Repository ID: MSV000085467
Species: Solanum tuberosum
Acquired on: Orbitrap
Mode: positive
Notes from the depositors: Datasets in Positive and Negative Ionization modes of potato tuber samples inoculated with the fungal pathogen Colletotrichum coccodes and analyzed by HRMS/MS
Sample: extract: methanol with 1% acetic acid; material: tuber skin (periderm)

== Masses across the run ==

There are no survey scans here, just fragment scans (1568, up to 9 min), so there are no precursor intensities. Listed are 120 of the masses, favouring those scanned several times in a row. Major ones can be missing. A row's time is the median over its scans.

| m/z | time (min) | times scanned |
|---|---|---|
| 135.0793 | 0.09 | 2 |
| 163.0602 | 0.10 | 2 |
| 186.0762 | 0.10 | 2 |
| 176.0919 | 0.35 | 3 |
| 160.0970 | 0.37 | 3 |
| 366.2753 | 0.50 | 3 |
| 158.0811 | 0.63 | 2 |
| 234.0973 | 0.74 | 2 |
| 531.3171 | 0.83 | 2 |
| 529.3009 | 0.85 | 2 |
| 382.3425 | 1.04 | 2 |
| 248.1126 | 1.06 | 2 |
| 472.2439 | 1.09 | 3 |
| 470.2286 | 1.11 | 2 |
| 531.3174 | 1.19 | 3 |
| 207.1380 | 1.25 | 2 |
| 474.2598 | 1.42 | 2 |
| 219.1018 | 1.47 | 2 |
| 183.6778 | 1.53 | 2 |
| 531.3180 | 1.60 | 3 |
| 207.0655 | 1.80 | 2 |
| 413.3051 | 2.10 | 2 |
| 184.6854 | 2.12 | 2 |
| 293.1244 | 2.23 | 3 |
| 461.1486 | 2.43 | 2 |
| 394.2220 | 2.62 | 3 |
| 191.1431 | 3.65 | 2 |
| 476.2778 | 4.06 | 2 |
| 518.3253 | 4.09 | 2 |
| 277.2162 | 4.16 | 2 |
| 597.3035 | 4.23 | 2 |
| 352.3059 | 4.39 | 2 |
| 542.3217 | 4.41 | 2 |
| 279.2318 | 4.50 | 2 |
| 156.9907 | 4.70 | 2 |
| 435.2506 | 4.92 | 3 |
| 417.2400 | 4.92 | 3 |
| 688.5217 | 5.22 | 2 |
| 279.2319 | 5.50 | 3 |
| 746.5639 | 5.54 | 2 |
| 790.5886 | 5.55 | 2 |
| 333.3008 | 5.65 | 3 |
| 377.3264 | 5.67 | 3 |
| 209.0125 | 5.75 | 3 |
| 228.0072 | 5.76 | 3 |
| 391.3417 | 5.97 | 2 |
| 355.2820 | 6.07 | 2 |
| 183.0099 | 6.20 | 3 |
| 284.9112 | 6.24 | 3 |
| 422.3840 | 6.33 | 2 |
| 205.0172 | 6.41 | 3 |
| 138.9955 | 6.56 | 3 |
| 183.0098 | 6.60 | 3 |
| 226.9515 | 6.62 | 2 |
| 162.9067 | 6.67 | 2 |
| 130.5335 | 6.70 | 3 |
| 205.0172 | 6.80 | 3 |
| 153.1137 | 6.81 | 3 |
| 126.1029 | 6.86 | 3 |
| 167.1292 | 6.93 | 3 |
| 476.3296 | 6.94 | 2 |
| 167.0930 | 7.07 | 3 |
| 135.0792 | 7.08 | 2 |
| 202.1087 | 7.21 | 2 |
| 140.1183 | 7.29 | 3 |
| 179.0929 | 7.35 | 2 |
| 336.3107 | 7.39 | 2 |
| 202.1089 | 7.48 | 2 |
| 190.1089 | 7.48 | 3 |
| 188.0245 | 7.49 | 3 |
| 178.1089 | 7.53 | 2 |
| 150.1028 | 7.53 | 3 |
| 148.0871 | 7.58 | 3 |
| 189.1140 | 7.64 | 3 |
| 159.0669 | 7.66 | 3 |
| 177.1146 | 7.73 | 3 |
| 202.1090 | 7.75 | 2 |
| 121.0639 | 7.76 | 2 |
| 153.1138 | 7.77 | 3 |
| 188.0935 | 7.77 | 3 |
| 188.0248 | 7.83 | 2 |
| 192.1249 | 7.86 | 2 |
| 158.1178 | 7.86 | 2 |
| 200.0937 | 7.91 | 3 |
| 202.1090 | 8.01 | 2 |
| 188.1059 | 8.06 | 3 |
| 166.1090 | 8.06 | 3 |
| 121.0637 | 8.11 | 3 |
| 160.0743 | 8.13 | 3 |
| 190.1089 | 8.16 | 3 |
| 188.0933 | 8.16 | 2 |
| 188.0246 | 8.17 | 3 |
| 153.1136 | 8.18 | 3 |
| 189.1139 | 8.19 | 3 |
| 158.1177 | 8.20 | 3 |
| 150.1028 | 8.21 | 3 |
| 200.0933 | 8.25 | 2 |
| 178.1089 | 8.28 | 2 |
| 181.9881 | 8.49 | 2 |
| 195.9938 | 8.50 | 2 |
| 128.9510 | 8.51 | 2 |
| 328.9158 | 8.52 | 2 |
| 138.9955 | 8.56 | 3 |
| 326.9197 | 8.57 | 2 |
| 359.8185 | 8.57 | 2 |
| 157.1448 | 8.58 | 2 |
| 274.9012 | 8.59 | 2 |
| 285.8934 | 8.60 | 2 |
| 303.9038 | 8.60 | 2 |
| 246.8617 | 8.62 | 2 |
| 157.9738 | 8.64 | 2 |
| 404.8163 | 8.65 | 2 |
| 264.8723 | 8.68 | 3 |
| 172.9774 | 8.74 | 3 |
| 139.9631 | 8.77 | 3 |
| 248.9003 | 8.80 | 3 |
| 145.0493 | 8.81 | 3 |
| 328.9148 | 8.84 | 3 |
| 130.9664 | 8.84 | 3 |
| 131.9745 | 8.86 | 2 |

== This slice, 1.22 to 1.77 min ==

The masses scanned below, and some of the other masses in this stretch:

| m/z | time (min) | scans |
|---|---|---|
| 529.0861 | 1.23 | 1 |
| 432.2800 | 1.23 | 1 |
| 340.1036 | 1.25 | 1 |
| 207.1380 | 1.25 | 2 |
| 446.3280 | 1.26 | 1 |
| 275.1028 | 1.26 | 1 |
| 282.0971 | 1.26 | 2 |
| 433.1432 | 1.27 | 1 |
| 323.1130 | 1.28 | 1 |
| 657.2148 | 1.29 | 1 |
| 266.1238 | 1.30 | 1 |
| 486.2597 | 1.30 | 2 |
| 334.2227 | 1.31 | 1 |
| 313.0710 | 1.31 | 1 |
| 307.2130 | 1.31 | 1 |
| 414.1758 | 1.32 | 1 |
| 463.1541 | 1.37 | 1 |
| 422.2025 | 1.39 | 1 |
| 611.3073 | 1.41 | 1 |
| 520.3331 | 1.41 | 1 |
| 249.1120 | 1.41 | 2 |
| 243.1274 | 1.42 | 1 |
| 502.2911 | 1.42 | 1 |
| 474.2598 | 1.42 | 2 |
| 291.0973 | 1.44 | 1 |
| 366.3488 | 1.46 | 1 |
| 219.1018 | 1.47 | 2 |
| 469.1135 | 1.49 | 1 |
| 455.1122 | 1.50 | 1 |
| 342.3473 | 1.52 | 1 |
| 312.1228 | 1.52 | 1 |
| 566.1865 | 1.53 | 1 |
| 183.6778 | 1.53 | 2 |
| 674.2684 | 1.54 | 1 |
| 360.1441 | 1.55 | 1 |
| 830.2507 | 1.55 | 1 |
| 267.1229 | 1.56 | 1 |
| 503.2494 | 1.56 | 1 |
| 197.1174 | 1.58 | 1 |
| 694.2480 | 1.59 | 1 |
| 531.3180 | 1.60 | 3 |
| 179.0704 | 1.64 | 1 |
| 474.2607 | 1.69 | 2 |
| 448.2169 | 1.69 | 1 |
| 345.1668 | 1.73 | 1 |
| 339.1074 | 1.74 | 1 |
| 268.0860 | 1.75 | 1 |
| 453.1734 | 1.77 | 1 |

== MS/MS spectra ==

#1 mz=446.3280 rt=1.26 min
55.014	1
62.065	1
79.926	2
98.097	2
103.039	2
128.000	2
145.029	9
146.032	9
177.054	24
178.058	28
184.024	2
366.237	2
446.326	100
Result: Low-mass fragments fit 103.039 C4H7O3+, 98.097 C6H12N+.

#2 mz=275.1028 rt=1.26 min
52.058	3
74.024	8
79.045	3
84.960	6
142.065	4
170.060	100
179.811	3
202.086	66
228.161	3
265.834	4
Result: Likely formula C14H14N2O4 ([M+H]+, ion C14H15N2O4+).
Peak formulas, by exact mass: 74.024: C2H4NO2+; 170.060: C11H8NO+; 202.086: C12H12NO2+ (C2H3NO2 lost)
Chance of each structure for C14H14N2O4 [M+H]+: COC(=O)C1NC(C(=O)O)Cc2c1[nH]c1ccccc21 (in silico) (19%); not listed (81%)

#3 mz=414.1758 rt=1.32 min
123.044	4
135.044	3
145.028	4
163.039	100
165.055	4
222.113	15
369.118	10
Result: Formula only (level 4): ion C19H28NO9+; adduct uncertain.
Peak formulas, by exact mass: 123.044: C7H7O2+; 145.028: C9H5O2+; 163.039: C9H7O3+; 222.113: C12H16NO3+; 369.118: C17H21O9+ (C2H7N lost)

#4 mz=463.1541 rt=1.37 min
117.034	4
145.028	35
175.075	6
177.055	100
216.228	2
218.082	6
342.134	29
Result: Likely formula C22H26N2O7S ([M+H]+, ion C22H27N2O7S+).
Peak formulas, by exact mass: 117.034: C8H5O+; 145.028: C9H5O2+; 175.075: C11H11O2+; 177.055: C10H9O3+; 218.082: C12H12NO3+; 342.134: C19H20NO5+
Chance of each structure for C22H26N2O7S [M+H]+: COc1cc(C=CC(=O)NCC(SCC(N)C(=O)O)c2ccc(O)c(OC)c2)ccc1O (in silico) (14%); not listed (86%)

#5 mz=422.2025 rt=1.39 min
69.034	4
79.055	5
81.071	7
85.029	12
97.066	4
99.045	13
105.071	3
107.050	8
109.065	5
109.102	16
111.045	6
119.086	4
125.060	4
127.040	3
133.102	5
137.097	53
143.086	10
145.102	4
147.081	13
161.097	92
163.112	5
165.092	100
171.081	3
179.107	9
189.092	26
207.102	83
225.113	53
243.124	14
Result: Level 3: related to the [M+NH4]+ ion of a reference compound, CC1=C(COC2OC(CO)C(O)C(O)C2O)C(C(CO)C(=O)O)CC1, with +C2H2O (+42.0106 Da). That gives C18H28O10 ([M+NH4]+). Treat the relationship as a lead only.
Peak formulas, by exact mass: 79.055: C6H7+; 105.071: C8H9+; 109.065: C7H9O+; 109.102: C8H13+; 119.086: C9H11+; 137.097: C9H13O+; 147.081: C10H11O+; 161.097: C11H13O+; 163.112: C11H15O+; 165.092: C10H13O2+; 179.107: C11H15O2+; 189.092: C12H13O2+; 207.102: C12H15O3+; 225.113: C12H17O4+

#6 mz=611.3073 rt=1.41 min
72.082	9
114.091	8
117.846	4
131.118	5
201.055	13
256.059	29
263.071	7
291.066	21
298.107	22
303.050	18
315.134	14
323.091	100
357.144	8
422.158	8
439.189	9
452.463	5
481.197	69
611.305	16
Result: Likely formula C32H42N4O8 ([M+H]+, ion C32H43N4O8+).
Peak formulas, by exact mass: 72.082: C4H10N+; 114.091: C6H12NO+; 131.118: C6H15N2O+; 201.055: C12H9O3+; 256.059: C12H8N4O3+•; 263.071: C17H11O3+; 291.066: C18H11O4+; 303.050: C15H11O7+; 315.134: C17H19N2O4+; 323.091: C19H15O5+; 422.158: C19H24N3O8+; 481.197: C26H29N2O7+; 611.305: precursor
Chance of each structure for C32H42N4O8 [M+H]+: COc1cc(C2c3cc(O)c(OC)cc3C=C(C(=O)NCCCCNC(C)=O)C2C(=O)NCCCCNC(C)=O)ccc1O (in silico) (22%); not listed (78%)

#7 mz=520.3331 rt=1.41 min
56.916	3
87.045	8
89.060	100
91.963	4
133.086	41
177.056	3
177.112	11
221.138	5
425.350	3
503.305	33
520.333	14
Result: [M+NH4]+ of C22H46O12. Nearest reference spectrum undecaethylene glycol, OCCOCCOCCOCCOCCOCCOCCOCCOCCOCCOCCO; the fit is partial, so an isomer is as likely.
Peak formulas, by exact mass: 87.045: C4H7O2+; 89.060: C4H9O2+; 133.086: C6H13O3+; 177.112: C8H17O4+; 221.138: C10H21O5+; 503.305: C22H47O12+ (NH3 lost); 520.333: precursor

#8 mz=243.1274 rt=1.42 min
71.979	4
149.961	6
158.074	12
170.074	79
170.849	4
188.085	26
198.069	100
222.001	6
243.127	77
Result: Likely formula C10H18N4OS ([M+H]+, ion C10H19N4OS+).
Peak formulas, by exact mass: 158.074: C6H12N3S+ (C4H7NO lost); 170.074: C7H12N3S+ (C3H7NO lost); 188.085: C7H14N3OS+ (C3H5N lost); 198.069: C8H12N3OS+ (C2H7N lost); 243.127: precursor
Chance of each structure for C10H18N4OS [M+H]+: CCNC(=O)CSc1n[nH]c(C(C)(C)C)n1 (31%); CN(C)C(=O)CSc1n[nH]c(C(C)(C)C)n1 (25%); not listed (44%)

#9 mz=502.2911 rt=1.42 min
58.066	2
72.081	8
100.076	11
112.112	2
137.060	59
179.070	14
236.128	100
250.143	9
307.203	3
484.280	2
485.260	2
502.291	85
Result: Ion formula C27H40N3O6+; adduct and structure open.
Peak formulas, by exact mass: 72.081: C4H10N+; 100.076: C5H10NO+; 137.060: C8H9O2+; 179.070: C10H11O3+; 236.128: C13H18NO3+; 502.291: precursor

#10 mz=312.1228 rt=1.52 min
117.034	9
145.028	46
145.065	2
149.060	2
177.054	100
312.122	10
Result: Ion formula C18H18NO4+; adduct and structure open.
Peak formulas, by exact mass: 117.034: C8H5O+; 145.028: C9H5O2+; 177.054: C10H9O3+; 312.122: precursor

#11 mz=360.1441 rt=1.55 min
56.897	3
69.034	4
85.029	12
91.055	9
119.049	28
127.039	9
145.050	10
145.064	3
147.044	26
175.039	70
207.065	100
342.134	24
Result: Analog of N-trans-Feruloyloctopamine (COc1cc(C=CC(=O)NCC(O)c2ccc(O)cc2)ccc1O); mass difference +30.0106, +CH2O. That gives C19H21NO6 ([M+H]+). Treat the relationship as a lead only.
Peak formulas, by exact mass: 91.055: C7H7+; 119.049: C8H7O+; 147.044: C9H7O2+; 175.039: C10H7O3+; 207.065: C11H11O4+; 342.134: C19H20NO5+ (H2O lost)

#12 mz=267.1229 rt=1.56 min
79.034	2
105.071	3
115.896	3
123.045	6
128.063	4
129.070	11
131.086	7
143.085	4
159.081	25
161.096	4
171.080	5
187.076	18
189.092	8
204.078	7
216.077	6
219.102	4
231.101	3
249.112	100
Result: Likely formula C14H18O5 ([M+H]+, ion C14H19O5+).
Peak formulas, by exact mass: 123.045: C7H7O2+; 129.070: C10H9+; 131.086: C10H11+; 159.081: C11H11O+; 171.080: C12H11O+; 187.076: C12H11O2+; 189.092: C12H13O2+ (C2H6O3 lost); 219.102: C13H15O3+ (CH4O2 lost); 249.112: C14H17O4+ (H2O lost)

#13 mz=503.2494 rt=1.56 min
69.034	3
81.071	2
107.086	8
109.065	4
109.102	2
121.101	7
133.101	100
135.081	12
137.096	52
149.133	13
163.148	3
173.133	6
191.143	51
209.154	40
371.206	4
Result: Likely formula C24H38O11 ([M+H]+, ion C24H39O11+). Class: Fatty Acyls.
Peak formulas, by exact mass: 107.086: C8H11+; 109.065: C7H9O+; 121.101: C9H13+; 133.101: C10H13+; 135.081: C9H11O+; 137.096: C9H13O+; 149.133: C11H17+; 173.133: C13H17+; 191.143: C13H19O+; 209.154: C13H21O2+; 371.206: C19H31O7+
Chance of each structure for C24H38O11 [M+H]+: Eriojaposide A, CC1=CC(=O)CC(C)(C)C1C=CC(C)OC1OC(COC2OCC(O)C(O)C2O)C(O)C(O)C1O (27%); CC1=CC(=O)CC(C)(C)C1C=CC(C)OC1OC(COC2OC(CO)C(O)C2O)C(O)C(O)C1O (10%); 3-Oxo-alpha-ionol 9-[apiosyl-(1->6)-glucoside], CC1=CC(=O)CC(C)(C)C1C=CC(C)OC1OC(COC2OCC(O)(CO)C2O)C(O)C(O)C1O (8%); not listed (55%)

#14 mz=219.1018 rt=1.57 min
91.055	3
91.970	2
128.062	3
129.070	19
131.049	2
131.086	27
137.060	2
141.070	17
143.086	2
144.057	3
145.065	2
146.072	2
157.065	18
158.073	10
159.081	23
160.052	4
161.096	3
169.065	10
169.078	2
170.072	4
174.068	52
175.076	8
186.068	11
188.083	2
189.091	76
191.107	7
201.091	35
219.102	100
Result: Ion formula C13H15O3+; adduct and structure open.
Peak formulas, by exact mass: 129.070: C10H9+ (C3H6O3 lost); 131.086: C10H11+ (C3H4O3 lost); 141.070: C11H9+ (C2H6O3 lost); 157.065: C11H9O+ (C2H6O2 lost); 158.073: C11H10O+•; 159.081: C11H11O+ (C2H4O2 lost); 169.065: C12H9O+; 174.068: C11H10O2+•; 175.076: C11H11O2+ (C2H4O lost); 186.068: C12H10O2+•; 189.091: C12H13O2+ (CH2O lost); 191.107: C12H15O2+ (CO lost); 201.091: C13H13O2+ (H2O lost); 219.102: precursor

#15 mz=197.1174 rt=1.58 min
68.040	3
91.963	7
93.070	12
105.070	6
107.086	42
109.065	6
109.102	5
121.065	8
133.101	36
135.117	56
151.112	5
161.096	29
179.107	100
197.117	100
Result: [M+H]+ of Loliolide (C11H16O3); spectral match. CC1(C)CC(O)CC2(C)OC(=O)C=C12.
Peak formulas, by exact mass: 93.070: C7H9+; 105.070: C8H9+ (C3H8O3 lost); 107.086: C8H11+ (C3H6O3 lost); 109.065: C7H9O+ (C4H8O2 lost); 109.102: C8H13+ (C3H4O3 lost); 121.065: C8H9O+ (C3H8O2 lost); 133.101: C10H13+ (CH2O2 + H2O lost); 135.117: C10H15+ (CH2O3 lost); 151.112: C10H15O+ (CH2O2 lost); 161.096: C11H13O+ (2 H2O lost); 179.107: C11H15O2+ (H2O lost); 197.117: precursor

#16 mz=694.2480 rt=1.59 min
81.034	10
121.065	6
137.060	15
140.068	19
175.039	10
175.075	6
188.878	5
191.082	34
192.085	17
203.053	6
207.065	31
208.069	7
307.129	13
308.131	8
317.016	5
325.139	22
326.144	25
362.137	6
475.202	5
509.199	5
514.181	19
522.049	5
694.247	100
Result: Low-mass fragments fit 121.065 C8H9O+, 81.034 C5H5O+.

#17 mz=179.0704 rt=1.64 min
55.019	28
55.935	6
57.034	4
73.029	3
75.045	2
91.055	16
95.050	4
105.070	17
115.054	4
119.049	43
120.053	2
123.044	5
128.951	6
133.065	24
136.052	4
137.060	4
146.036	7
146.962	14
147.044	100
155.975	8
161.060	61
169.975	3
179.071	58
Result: Coniferyl aldehyde, C10H10O3, [M+H]+, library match (level 2). SMILES COc1cc(C=CC=O)ccc1O.
Peak formulas, by exact mass: 55.019: C3H3O+; 91.055: C7H7+ benzyl/tropylium; 95.050: C6H7O+ (C4H4O2 lost); 105.070: C8H9+ (C2H2O3 lost); 115.054: C9H7+ (CH2O2 + H2O lost); 119.049: C8H7O+ (C2H4O2 lost); 123.044: C7H7O2+ (*c1ccc(O)c(OC)c1); 133.065: C9H9O+ (CH2O2 lost); 137.060: C8H9O2+ (C2H2O lost); 147.044: C9H7O2+ coumaroyl acylium; 161.060: C10H9O2+ (H2O lost); 179.071: precursor

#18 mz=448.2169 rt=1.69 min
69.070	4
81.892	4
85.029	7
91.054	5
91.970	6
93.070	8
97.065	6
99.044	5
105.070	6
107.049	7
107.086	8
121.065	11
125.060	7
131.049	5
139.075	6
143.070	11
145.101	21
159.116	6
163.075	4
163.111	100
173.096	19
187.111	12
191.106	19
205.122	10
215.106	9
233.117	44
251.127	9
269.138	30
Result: Likely formula C20H30O10 ([M+NH4]+, ion C20H34NO10+).
Peak formulas, by exact mass: 69.070: C5H9+; 85.029: C4H5O2+; 91.054: C7H7+; 93.070: C7H9+; 97.065: C6H9O+; 99.044: C5H7O2+; 105.070: C8H9+; 107.049: C7H7O+; 107.086: C8H11+; 121.065: C8H9O+; 125.060: C7H9O2+; 131.049: C9H7O+; 139.075: C8H11O2+; 143.070: C7H11O3+; 145.101: C11H13+; 163.111: C11H15O+; 173.096: C12H13O+; 205.122: C13H17O2+; 215.106: C14H15O2+; 269.138: C14H21O5+
Chance of each structure for C20H30O10 [M+NH4]+: CC(C=CC(=O)O)=CC=CCC(OC1OC(CO)C(O)C(O)C1O)C(C)CC(=O)O (41%); not listed (59%)

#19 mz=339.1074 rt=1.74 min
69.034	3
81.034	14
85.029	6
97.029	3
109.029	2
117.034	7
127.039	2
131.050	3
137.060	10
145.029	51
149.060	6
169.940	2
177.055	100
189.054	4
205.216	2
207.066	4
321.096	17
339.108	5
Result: Ion formula C16H19O8+; adduct and structure open.
Peak formulas, by exact mass: 81.034: C5H5O+; 85.029: C4H5O2+; 117.034: C8H5O+; 137.060: C8H9O2+; 145.029: C9H5O2+; 149.060: C9H9O2+; 177.055: C10H9O3+; 321.096: C16H17O7+ (H2O lost); 339.108: precursor

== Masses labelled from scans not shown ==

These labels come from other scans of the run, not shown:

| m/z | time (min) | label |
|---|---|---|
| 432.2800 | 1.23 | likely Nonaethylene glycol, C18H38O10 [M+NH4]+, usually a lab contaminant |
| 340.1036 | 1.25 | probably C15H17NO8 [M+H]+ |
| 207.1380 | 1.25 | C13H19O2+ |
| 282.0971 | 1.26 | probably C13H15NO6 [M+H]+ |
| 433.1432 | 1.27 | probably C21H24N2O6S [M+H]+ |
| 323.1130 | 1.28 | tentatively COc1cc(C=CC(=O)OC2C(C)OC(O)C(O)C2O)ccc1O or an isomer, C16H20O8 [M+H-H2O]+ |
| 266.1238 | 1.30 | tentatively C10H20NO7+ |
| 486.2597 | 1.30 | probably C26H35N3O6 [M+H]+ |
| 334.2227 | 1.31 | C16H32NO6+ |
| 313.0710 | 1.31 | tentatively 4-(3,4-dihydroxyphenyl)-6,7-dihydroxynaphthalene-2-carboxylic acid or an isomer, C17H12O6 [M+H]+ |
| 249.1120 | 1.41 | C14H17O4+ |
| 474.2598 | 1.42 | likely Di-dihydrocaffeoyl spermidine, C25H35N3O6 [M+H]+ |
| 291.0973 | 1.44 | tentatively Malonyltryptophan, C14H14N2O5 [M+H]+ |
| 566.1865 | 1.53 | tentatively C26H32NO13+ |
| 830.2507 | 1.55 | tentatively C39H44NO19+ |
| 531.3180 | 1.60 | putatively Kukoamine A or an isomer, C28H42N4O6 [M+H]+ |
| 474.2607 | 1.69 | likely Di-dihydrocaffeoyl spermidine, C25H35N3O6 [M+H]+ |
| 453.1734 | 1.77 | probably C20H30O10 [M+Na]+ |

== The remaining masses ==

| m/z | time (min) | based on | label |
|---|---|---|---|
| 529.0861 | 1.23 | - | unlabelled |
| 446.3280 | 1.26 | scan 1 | unlabelled |
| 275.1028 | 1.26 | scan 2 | probably C14H14N2O4 [M+H]+ |
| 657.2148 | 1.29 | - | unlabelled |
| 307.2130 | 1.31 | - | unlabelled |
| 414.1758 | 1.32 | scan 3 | C19H28NO9+ |
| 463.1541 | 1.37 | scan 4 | probably C22H26N2O7S [M+H]+ |
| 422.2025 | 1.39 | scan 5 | probably C18H28O10 [M+NH4]+ |
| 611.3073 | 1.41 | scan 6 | probably C32H42N4O8 [M+H]+ |
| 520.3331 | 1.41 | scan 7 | tentatively undecaethylene glycol or an isomer, C22H46O12 [M+NH4]+, usually a lab contaminant |
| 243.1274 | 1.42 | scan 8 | probably C10H18N4OS [M+H]+ |
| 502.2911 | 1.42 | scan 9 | C27H40N3O6+ |
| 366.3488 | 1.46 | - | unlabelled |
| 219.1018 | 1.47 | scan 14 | C13H15O3+ |
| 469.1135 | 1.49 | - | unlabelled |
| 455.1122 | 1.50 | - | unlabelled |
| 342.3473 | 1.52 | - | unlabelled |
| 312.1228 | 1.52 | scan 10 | C18H18NO4+ |
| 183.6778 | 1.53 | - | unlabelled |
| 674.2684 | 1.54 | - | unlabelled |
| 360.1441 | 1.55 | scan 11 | probably C19H21NO6 [M+H]+ |
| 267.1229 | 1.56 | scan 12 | probably C14H18O5 [M+H]+ |
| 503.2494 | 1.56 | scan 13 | probably C24H38O11 [M+H]+ |
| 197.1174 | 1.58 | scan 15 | putatively Loliolide, C11H16O3 [M+H]+ |
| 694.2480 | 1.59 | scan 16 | unlabelled |
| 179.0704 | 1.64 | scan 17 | putatively Coniferyl aldehyde, C10H10O3 [M+H]+ |
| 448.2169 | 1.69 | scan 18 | probably C20H30O10 [M+NH4]+ |
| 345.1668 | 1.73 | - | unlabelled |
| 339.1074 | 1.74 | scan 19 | C16H19O8+ |
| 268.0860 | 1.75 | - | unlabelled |